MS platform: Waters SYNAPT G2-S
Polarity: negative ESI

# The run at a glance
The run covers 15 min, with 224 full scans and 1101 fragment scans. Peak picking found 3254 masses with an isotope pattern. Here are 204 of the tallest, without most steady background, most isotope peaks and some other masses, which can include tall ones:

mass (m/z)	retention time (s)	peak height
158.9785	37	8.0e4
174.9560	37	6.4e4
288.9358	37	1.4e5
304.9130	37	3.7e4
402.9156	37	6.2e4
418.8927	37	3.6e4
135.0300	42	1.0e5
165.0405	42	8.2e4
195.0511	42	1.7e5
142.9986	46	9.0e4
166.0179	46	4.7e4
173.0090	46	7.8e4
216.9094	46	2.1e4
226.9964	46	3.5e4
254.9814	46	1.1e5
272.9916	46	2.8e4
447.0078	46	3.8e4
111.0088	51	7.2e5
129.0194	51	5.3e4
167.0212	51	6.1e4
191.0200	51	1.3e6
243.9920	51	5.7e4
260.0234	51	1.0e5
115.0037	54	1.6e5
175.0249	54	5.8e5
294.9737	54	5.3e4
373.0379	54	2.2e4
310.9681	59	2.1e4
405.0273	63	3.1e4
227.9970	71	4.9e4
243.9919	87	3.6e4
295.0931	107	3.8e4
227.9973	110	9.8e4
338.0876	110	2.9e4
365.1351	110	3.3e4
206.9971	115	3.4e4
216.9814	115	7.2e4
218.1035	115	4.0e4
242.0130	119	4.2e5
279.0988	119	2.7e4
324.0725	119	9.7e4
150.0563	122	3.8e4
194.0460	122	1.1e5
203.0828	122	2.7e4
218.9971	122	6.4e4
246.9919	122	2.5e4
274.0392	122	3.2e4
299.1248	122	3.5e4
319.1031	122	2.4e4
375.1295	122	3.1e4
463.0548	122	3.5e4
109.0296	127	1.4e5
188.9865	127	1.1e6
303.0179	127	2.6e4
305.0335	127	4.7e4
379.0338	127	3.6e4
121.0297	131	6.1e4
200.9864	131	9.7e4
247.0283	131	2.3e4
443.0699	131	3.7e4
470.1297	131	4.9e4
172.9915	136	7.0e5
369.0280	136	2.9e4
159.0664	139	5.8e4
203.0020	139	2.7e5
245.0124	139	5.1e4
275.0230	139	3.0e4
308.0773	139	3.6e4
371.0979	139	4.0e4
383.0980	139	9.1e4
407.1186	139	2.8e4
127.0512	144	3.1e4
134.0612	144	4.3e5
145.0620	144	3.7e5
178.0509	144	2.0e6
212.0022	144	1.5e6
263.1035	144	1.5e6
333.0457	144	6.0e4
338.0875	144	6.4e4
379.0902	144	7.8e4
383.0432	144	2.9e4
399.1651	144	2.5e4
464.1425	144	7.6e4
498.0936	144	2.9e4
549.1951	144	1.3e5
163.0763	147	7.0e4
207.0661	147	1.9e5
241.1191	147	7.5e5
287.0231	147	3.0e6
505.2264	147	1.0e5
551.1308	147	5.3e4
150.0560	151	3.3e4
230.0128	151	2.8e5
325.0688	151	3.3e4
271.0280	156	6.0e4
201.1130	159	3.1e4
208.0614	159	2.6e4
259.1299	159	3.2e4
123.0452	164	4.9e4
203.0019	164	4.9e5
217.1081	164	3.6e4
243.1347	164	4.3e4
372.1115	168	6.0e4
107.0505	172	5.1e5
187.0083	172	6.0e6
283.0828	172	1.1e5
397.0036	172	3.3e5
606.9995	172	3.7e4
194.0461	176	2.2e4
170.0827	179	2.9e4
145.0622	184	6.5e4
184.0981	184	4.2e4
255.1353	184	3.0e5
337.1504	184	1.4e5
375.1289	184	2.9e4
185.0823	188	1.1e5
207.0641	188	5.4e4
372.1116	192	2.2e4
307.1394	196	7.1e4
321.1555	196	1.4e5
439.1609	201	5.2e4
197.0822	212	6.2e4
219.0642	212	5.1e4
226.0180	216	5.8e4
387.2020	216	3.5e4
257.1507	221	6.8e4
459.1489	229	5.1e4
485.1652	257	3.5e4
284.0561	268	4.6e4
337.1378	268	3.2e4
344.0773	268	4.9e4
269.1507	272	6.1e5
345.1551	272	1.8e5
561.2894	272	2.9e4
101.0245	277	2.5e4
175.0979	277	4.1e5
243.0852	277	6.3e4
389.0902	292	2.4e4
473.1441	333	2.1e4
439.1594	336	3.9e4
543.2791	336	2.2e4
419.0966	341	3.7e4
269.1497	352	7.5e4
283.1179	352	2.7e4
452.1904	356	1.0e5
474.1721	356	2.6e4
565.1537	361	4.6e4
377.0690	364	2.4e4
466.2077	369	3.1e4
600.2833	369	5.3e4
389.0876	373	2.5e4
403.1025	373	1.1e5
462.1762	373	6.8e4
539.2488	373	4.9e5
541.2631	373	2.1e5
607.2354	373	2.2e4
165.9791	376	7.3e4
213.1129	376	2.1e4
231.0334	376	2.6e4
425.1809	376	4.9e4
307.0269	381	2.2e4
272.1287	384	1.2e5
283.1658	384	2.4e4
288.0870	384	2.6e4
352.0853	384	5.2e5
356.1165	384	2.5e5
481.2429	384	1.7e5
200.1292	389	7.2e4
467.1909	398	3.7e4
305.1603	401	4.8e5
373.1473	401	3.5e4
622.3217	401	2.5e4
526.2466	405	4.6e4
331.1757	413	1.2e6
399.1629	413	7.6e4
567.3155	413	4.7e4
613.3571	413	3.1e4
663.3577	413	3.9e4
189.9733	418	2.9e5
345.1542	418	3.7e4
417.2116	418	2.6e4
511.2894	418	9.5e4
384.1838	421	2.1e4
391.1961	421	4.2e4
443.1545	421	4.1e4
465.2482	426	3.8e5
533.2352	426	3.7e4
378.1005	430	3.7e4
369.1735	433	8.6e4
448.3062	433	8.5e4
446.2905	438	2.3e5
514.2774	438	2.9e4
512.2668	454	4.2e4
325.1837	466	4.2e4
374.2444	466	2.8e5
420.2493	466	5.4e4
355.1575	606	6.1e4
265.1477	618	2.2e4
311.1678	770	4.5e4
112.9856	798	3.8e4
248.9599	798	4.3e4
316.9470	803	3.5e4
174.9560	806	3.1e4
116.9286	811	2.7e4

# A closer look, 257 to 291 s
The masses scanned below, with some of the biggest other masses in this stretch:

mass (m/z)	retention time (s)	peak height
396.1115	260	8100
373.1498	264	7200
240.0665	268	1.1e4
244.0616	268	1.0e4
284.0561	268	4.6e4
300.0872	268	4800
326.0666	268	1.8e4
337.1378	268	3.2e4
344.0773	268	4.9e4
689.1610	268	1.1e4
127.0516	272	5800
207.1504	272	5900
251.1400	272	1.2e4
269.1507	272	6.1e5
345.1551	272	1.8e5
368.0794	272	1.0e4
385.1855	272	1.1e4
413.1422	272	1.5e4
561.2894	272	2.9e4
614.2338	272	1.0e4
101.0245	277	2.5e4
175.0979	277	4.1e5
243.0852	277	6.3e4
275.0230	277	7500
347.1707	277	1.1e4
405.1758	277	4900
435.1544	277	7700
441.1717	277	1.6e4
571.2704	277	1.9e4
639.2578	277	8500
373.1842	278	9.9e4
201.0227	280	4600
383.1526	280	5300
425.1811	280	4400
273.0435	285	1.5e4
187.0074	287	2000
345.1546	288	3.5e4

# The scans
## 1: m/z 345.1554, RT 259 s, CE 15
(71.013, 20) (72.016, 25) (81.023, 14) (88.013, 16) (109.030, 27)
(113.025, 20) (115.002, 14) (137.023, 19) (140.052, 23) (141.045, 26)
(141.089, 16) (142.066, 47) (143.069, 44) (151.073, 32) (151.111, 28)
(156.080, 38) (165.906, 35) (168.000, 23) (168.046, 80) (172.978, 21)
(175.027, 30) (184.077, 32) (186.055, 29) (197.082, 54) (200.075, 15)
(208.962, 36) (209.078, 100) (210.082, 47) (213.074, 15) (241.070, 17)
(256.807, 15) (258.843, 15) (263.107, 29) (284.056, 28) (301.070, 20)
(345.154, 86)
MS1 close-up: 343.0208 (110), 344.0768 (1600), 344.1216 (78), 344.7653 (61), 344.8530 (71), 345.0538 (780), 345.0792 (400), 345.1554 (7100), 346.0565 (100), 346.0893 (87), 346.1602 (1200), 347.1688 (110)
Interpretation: Best ion formula, uncertain: C16H25O8-. A better scan would help confirm this. Much of the strong signal is not assigned to this ion.

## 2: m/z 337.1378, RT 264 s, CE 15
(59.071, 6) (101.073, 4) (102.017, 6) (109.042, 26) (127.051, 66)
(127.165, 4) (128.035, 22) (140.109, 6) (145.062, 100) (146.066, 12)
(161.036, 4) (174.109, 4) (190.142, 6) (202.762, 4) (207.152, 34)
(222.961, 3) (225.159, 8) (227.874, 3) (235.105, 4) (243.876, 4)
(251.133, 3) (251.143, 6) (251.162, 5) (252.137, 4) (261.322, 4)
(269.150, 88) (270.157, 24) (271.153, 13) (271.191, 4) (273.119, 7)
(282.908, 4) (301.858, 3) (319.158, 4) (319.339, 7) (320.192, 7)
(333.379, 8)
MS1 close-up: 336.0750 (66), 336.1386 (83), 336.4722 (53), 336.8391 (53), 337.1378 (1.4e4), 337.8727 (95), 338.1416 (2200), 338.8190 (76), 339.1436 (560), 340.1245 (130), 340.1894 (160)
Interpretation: C14H22N2NaO6-; most likely C13H22N2O4 as [M-H+HCOONa]-. No structure assigned. Class: Carboxylic acids and derivatives. Another ion of the same compound would help confirm this.
Peak assignments:
101.073 C4H9N2O-
102.017 CH5NNaO3-
109.042 C5H5N2O-
127.051 C5H7N2O2-
128.035 C5H6NO3-
140.109 C8H14NO- loss of C6H8NNaO5
145.062 C5H9N2O3- loss of C9H13NaO3
161.036 C8H5N2O2-
207.152 C12H19N2O- loss of C2H3NaO5
235.105 C10H16N2NaO3- loss of C4H6O3

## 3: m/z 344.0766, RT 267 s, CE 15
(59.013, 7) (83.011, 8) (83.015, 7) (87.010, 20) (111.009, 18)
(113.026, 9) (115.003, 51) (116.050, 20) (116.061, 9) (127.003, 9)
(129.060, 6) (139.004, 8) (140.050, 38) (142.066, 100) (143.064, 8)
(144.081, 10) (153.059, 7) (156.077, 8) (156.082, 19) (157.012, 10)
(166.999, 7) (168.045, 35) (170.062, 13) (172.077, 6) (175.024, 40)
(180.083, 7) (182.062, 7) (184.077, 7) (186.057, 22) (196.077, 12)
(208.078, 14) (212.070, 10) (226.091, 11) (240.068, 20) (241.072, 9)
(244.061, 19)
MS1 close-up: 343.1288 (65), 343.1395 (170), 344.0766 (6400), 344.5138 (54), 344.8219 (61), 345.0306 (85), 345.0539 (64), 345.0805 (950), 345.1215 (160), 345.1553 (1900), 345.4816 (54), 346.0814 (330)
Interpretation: Best ion formula, uncertain: C17H14NO7-. Another ion of the same compound would help confirm this.
Peak assignments:
59.013 C2H3O2-
83.015 C4H3O2-
87.010 C3H3O3-
111.009 C5H3O3-
115.003 C4H3O4-
116.050 C8H6N-
127.003 C5H3O4-
140.050 C10H6N-
142.066 C10H8N-
144.081 C10H10N- loss of C7H4O7
156.082 C11H10N- loss of C6H4O7
168.045 C11H6NO- loss of C6H8O6
170.062 C11H8NO- loss of C6H6O6
172.077 C11H10NO- loss of C6H4O6
175.024 C6H7O6- loss of C11H7NO
180.083 C13H10N- loss of C4H4O7
182.062 C12H8NO- loss of C5H6O6
184.077 C12H10NO- loss of C5H4O6
186.057 C11H8NO2- loss of C6H6O5
196.077 C13H10NO- loss of C4H4O6
208.078 C14H10NO- loss of C3H4O6
212.070 C13H10NO2- loss of C4H4O5
240.068 C14H10NO3- loss of C3H4O4
244.061 C13H10NO4- loss of C4H4O3

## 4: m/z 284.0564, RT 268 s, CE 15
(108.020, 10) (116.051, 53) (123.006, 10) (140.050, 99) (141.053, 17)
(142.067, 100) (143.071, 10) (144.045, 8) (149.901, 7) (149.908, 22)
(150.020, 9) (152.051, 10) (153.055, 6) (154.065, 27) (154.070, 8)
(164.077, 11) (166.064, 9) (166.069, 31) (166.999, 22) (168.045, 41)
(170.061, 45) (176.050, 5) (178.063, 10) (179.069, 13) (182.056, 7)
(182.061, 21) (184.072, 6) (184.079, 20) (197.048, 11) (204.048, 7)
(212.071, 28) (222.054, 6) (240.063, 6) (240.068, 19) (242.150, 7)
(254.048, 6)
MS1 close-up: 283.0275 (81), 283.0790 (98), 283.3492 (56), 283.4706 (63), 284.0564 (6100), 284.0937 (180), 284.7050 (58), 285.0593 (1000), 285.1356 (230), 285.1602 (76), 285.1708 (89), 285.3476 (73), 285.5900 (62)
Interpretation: Best ion formula, uncertain: C15H10NO5-.
Peak assignments:
116.051 C8H6N- loss of C7H4O5
140.050 C10H6N- loss of C5H4O5
144.045 C9H6NO- loss of C6H4O4
150.020 C7H4NO3- loss of C8H6O2
152.051 C11H6N- loss of C4H4O5
168.045 C11H6NO- loss of C4H4O4
170.061 C11H8NO- loss of C4H2O4
182.061 C12H8NO- loss of C3H2O4
212.071 C13H10NO2- loss of C2O3
240.068 C14H10NO3- loss of CO2
254.048 C14H8NO4- loss of CH2O

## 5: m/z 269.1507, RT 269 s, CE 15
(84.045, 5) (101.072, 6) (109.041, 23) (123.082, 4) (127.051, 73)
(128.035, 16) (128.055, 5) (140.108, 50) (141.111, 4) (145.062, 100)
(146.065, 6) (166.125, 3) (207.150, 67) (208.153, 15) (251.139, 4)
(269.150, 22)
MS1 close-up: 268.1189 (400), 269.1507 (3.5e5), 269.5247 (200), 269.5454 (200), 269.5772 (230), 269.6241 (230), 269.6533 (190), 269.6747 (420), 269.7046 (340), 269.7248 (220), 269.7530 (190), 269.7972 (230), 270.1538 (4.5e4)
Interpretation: Comes out with scan 2, and the two masses fit one molecule, C13H22N2O4, as [M-H+HCOONa]- there and [M-H]- here. That would make the ion C13H21N2O4-.
Peak assignments:
84.045 C4H6NO- loss of C9H15NO3
101.072 C4H9N2O- loss of C9H12O3
109.041 C5H5N2O- loss of C8H16O3
127.051 C5H7N2O2- loss of C8H14O2
128.035 C5H6NO3- loss of C8H15NO
140.108 C8H14NO- loss of C5H7NO3
145.062 C5H9N2O3- loss of C8H12O
207.150 C12H19N2O- loss of CH2O3
251.139 C13H19N2O3- loss of H2O
269.150 precursor

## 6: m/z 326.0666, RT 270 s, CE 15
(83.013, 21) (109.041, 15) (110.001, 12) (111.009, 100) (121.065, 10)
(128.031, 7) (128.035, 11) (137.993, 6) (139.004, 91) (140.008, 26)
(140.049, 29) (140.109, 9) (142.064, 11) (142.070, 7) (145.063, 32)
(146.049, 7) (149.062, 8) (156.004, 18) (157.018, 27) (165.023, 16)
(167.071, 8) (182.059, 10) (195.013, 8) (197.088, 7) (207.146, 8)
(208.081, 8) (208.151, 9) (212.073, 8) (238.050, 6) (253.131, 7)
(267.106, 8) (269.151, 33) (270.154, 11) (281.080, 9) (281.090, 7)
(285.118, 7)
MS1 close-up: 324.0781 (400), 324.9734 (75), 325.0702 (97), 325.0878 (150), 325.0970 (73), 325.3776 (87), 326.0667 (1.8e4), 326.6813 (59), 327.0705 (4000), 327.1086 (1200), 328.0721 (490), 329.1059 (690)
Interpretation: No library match. Formula: undetermined.

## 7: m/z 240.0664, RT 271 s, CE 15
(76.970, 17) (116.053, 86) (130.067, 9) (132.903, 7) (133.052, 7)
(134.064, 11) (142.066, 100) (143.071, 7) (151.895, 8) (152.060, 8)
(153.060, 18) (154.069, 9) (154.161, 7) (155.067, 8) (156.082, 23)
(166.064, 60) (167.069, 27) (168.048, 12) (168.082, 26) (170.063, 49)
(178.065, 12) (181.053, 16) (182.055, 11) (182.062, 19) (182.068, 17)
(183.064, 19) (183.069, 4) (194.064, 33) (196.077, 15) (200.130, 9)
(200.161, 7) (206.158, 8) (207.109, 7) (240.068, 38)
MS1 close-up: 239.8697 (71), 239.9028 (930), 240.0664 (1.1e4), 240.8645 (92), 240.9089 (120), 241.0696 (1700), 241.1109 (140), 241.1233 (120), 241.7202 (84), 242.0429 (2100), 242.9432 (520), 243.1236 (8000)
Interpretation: Comes out with scan 3, which has this ion among its fragments, so it may be a piece formed before the scan. Without that clue: C14H10NO3-; most likely C14H11NO3 as [M-H]-. No structure assigned.

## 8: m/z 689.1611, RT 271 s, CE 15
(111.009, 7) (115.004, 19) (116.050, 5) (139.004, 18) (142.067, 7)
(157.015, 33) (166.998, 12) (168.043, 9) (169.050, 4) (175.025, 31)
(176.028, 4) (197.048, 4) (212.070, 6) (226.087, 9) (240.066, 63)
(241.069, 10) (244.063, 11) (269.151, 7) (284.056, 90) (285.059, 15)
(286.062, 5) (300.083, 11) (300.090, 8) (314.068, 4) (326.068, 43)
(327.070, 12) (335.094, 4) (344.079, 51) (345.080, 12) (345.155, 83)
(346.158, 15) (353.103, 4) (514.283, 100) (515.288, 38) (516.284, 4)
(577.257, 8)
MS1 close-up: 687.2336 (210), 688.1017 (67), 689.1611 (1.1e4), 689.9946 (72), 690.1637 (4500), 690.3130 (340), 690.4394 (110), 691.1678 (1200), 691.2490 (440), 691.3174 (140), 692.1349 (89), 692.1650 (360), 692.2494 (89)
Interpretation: The ion at 344.079 would be the monomer if this is a proton-bound dimer. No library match. Formula: undetermined.

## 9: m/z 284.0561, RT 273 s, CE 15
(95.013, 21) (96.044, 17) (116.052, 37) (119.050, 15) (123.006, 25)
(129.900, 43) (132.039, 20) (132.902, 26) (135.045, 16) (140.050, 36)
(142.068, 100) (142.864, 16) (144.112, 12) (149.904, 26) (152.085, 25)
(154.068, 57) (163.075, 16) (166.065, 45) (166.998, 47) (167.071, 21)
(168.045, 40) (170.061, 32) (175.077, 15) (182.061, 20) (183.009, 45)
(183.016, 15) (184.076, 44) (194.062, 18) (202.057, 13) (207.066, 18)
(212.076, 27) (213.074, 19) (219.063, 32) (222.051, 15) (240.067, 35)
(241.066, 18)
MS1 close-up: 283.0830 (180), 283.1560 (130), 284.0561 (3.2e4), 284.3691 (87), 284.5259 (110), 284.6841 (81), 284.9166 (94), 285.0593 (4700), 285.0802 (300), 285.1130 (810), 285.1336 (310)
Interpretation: Best ion formula, uncertain: C15H10NO5-. Much of the strong signal is not assigned to this ion.

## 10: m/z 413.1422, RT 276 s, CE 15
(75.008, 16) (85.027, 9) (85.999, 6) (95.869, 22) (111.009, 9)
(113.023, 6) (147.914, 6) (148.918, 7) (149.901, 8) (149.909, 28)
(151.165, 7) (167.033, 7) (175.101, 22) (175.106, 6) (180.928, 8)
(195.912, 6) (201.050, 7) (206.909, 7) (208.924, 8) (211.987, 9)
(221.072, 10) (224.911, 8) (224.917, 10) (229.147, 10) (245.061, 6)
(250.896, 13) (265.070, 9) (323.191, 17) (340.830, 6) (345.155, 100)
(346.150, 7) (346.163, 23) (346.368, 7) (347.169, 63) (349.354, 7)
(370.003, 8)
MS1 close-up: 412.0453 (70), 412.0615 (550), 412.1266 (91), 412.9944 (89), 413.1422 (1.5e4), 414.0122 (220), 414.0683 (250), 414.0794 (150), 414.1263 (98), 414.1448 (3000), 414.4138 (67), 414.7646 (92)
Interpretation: Best ion formula, uncertain: C17H26NaO10-. Another ion of the same compound would help confirm this. Much of the strong signal is not assigned to this ion.

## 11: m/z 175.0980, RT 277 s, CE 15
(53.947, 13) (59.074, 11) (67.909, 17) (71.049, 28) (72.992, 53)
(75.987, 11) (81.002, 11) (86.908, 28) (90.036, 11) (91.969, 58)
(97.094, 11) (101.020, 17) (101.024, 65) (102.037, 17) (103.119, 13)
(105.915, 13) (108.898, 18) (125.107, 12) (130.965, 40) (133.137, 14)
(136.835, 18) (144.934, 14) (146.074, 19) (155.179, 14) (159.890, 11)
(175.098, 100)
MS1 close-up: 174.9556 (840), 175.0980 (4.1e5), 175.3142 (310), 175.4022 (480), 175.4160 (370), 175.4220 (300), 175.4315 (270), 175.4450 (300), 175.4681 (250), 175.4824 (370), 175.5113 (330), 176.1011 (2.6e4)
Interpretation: Best ion formula, uncertain: C8H15O4-. Much of the strong signal is not assigned to this ion.

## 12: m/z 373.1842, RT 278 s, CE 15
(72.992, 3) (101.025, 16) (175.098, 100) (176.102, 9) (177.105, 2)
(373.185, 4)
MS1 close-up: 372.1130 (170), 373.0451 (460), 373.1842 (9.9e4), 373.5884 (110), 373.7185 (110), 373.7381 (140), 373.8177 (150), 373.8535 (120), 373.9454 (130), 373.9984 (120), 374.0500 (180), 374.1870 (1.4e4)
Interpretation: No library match. Formula: undetermined.

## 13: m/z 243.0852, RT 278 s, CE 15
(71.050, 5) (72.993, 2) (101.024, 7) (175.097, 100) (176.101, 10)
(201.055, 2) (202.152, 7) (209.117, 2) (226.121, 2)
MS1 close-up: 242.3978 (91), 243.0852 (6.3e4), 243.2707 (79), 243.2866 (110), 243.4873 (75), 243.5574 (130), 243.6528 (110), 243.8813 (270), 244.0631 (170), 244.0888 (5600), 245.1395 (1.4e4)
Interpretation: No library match. Formula candidates: C11H15O6-, score 0.38.

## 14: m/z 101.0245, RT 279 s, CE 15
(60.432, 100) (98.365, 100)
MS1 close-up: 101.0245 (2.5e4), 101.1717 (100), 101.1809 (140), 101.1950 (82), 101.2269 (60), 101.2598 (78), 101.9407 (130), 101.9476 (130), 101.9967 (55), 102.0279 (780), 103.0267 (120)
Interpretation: Comes out with scan 11, which has this ion among its fragments, so it may be a piece broken off in the ion source. Going by this scan only: Best ion formula, uncertain: C4H5O3-. Possibly formed in the source. Much of the strong signal is not assigned to this ion.

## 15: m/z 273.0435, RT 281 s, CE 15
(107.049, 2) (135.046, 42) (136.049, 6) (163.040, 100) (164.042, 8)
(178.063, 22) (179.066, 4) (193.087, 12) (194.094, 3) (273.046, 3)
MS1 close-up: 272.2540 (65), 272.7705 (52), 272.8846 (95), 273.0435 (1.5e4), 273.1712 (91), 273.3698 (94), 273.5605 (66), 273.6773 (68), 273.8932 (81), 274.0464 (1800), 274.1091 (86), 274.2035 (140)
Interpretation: C11H13O6S-; most likely C11H14O6S as [M-H]-. No structure assigned.
Peak assignments:
135.046 C8H7O2- loss of C3H6O4S
163.040 C9H7O3- loss of C2H6O3S
193.087 C11H13O3- loss of SO3
273.046 precursor

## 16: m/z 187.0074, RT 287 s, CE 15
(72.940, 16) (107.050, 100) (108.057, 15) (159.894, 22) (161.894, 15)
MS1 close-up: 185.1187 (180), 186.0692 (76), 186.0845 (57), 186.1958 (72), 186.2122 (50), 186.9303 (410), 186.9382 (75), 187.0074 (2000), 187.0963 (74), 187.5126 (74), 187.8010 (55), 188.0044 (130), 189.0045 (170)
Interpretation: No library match. Formula candidates: C7H7O4S-, score 0.23. Neutral losses: SO3 to 107.050.

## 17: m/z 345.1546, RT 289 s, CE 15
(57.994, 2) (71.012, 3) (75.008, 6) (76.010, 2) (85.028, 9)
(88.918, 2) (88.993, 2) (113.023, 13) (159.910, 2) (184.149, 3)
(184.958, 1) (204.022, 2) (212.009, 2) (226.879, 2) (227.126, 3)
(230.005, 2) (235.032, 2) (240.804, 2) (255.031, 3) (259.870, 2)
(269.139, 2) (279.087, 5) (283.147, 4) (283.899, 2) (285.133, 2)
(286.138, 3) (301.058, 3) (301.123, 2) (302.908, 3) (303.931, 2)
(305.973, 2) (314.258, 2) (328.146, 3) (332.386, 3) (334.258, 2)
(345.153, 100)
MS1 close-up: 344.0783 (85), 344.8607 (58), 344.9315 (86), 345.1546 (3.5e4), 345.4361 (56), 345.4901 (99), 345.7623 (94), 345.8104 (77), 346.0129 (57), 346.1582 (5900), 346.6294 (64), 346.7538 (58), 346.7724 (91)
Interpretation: Best ion formula, uncertain: C16H25O8-.

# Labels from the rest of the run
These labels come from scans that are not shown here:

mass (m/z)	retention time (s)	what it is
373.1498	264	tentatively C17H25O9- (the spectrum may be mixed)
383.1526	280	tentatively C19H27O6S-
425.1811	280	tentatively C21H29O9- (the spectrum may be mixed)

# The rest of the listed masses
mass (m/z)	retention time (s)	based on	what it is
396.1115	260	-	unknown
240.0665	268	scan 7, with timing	C14H10NO3-, probably an in-source fragment of the molecule that gives 344.0773 (tentatively C17H14NO7-)
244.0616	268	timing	probably an in-source fragment of the molecule that gives 344.0773 (tentatively C17H14NO7-)
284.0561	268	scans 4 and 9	tentatively C15H10NO5-
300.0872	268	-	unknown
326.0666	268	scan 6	unknown
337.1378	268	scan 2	probably C13H22N2O4 [M-H+HCOONa]-
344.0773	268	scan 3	tentatively C17H14NO7-
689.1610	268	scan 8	unknown
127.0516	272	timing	probably an in-source fragment of the molecule that gives 337.1378 (C13H22N2O4)
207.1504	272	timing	probably an in-source fragment of the molecule that gives 337.1378 (C13H22N2O4)
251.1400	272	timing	probably [M-H-H2O]- of the molecule that gives 337.1378 (C13H22N2O4)
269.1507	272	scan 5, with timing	probably [M-H]- of the molecule that gives 337.1378 (C13H22N2O4)
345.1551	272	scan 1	tentatively C16H25O8- (the spectrum may be mixed)
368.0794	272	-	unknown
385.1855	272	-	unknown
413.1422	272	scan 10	tentatively C17H26NaO10- (the spectrum may be mixed)
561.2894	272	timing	probably [2M+Na-2H]- of the molecule that gives 337.1378 (C13H22N2O4)
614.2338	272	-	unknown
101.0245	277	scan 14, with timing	C4H5O3-, probably an in-source fragment of the molecule that gives 175.0979 (tentatively C8H15O4-)
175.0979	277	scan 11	tentatively C8H15O4- (the spectrum may be mixed)
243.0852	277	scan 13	unknown
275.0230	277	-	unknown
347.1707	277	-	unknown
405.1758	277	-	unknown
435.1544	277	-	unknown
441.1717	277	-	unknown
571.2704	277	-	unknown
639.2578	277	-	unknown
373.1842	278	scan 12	unknown
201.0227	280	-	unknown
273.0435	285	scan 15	probably C11H14O6S [M-H]-
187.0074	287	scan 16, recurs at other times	unknown (perhaps background, or a peak's tail)
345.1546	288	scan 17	tentatively C16H25O8-

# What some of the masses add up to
- At 268 s, 6 masses probably come from one molecule, C13H22N2O4: 337.1378 [M-H+HCOONa]-, 269.1507 [M-H]-, 251.1400 [M-H-H2O]-, 561.2894 [2M+Na-2H]-, 127.0516 fragment and 207.1504 fragment.